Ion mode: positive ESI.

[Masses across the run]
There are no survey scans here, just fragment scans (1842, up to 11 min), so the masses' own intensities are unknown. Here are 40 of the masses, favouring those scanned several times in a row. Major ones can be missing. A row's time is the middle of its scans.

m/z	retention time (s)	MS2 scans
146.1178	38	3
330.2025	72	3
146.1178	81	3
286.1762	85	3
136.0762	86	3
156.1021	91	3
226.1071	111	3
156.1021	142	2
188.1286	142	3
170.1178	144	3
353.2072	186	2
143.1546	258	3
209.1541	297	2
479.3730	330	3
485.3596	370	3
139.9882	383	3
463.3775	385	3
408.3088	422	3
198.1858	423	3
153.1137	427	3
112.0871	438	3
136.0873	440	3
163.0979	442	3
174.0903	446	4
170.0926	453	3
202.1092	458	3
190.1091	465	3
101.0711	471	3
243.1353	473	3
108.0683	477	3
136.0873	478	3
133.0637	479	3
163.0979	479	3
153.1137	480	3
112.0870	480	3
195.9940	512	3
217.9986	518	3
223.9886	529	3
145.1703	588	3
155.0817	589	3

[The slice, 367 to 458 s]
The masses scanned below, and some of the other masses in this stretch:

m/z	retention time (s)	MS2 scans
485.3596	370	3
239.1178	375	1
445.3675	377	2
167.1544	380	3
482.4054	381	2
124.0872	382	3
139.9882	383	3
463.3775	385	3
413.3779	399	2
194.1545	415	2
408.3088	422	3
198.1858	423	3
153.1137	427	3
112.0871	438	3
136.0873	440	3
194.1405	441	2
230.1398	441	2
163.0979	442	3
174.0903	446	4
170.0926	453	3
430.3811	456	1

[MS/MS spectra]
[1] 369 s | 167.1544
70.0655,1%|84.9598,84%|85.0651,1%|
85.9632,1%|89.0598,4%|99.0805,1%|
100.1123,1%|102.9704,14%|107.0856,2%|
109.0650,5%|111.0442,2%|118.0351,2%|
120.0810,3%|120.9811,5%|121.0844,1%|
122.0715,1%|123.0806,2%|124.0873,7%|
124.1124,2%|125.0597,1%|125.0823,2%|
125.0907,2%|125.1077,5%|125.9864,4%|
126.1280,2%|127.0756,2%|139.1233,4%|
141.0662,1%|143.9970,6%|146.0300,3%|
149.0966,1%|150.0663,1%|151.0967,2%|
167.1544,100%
Best ion formula, uncertain: C10H19N2+. This spectrum alone may not be enough to confirm it.

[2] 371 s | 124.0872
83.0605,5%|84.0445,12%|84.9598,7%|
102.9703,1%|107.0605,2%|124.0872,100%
Best ion formula, uncertain: C6H10N3+.

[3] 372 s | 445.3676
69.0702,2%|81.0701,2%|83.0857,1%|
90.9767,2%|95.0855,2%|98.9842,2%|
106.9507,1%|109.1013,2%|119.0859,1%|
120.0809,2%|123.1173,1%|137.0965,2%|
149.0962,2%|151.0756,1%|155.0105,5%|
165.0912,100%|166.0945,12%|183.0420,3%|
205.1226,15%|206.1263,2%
C29H49O3+; most likely C29H48O3 as [M+H]+. No structure assigned. Estimated probability 0.89.
Ranked candidates for C29H48O3 [M+H]+:
Cc1c(C)c2c(c(C)c1O)CCC(C)(CCCC(C)CCCC(C)CCCC(C)C=O)O2 (in silico) 0.09
Cc1c(C)c2c(c(C)c1O)CCC(C)(CCCC(C)CCCC(C)CCCC1(C)CO1)O2 (in silico) 0.04
Cc1c(C)c2c(c(C)c1O)CC(=O)C(C)(CCCC(C)CCCC(C)CCCC(C)C)O2 0.03
other 0.84
Assigned peaks:
165.0912 = C10H13O2+
205.1226 = C13H17O2+

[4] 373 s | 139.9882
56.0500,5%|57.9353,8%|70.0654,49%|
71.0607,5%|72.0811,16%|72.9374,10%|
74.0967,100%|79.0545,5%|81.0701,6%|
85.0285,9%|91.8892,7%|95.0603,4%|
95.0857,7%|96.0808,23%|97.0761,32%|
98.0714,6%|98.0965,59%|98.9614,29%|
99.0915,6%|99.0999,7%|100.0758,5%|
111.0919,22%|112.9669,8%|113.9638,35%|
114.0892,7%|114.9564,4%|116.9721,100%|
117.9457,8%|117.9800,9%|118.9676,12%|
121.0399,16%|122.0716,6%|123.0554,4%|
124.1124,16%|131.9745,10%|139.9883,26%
Likely inorganic or metal-containing ion. This scan alone may not settle the call. Estimated probability 0.78.

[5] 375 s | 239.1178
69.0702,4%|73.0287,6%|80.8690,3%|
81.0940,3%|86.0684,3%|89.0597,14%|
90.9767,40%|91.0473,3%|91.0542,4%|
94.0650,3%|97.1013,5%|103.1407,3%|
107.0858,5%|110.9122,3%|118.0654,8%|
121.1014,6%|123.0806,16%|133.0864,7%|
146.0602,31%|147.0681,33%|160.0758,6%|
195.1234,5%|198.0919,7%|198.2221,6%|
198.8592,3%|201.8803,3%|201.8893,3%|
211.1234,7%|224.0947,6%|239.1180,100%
C15H15N2O+; most likely C15H14N2O as [M+H]+. No structure assigned. This scan alone may not settle the call. Estimated probability 0.75.
Assigned peaks:
69.0702 = C5H9+
91.0542 = C7H7+
94.0650 = C6H8N+
107.0858 = C8H11+
118.0654 = C8H8N+
123.0806 = C8H11O+
146.0602 = C9H8NO+
147.0681 = C9H9NO+•
160.0758 = C10H10NO+
198.0919 = C13H12NO+
211.1234 = C14H15N2+
224.0947 = C14H12N2O+•
239.1180 = C15H15N2O+ (precursor)

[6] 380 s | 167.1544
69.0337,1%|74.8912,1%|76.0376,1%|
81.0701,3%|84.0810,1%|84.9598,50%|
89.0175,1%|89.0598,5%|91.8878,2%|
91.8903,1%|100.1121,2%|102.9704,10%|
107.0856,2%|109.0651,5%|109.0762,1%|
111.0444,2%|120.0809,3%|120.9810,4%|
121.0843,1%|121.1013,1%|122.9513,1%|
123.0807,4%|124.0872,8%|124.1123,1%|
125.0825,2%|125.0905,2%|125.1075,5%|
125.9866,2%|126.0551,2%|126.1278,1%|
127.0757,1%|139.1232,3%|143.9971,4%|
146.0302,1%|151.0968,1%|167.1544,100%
Best ion formula, uncertain: C10H19N2+. This spectrum alone may not be enough to confirm it.

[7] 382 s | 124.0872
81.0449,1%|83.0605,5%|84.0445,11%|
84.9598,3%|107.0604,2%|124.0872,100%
Best ion formula, uncertain: C6H10N3+.

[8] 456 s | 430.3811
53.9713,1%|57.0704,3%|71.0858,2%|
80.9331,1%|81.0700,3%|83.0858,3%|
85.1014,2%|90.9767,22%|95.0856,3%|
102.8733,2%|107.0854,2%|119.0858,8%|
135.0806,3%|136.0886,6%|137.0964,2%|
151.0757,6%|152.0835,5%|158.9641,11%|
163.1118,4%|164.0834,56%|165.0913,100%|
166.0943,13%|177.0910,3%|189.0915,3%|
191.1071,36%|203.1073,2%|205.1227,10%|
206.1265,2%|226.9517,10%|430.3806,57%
Low-mass fragments fit 165.0913 C10H13O2+, 151.0757 C9H11O2+, 119.0858 C9H11+.

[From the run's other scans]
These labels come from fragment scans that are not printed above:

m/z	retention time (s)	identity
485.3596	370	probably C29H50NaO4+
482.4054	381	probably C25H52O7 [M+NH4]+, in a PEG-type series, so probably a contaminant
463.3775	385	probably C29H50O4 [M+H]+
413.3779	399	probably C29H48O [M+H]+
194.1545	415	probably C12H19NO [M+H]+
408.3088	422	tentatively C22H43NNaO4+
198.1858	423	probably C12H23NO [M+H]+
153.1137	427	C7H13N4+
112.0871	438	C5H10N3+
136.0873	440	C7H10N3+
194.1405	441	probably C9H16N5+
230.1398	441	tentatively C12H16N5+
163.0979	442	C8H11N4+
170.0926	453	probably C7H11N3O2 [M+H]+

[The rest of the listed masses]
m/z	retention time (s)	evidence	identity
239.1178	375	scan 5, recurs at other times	probably C15H14N2O [M+H]+ (perhaps background, or a peak's tail)
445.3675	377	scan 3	probably C29H48O3 [M+H]+
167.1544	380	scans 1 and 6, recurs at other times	tentatively C10H19N2+ (perhaps background, or a peak's tail)
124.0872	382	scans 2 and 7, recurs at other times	tentatively C6H10N3+ (perhaps background, or a peak's tail)
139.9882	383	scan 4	probably an inorganic or metal-containing ion
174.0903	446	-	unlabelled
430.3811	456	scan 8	unlabelled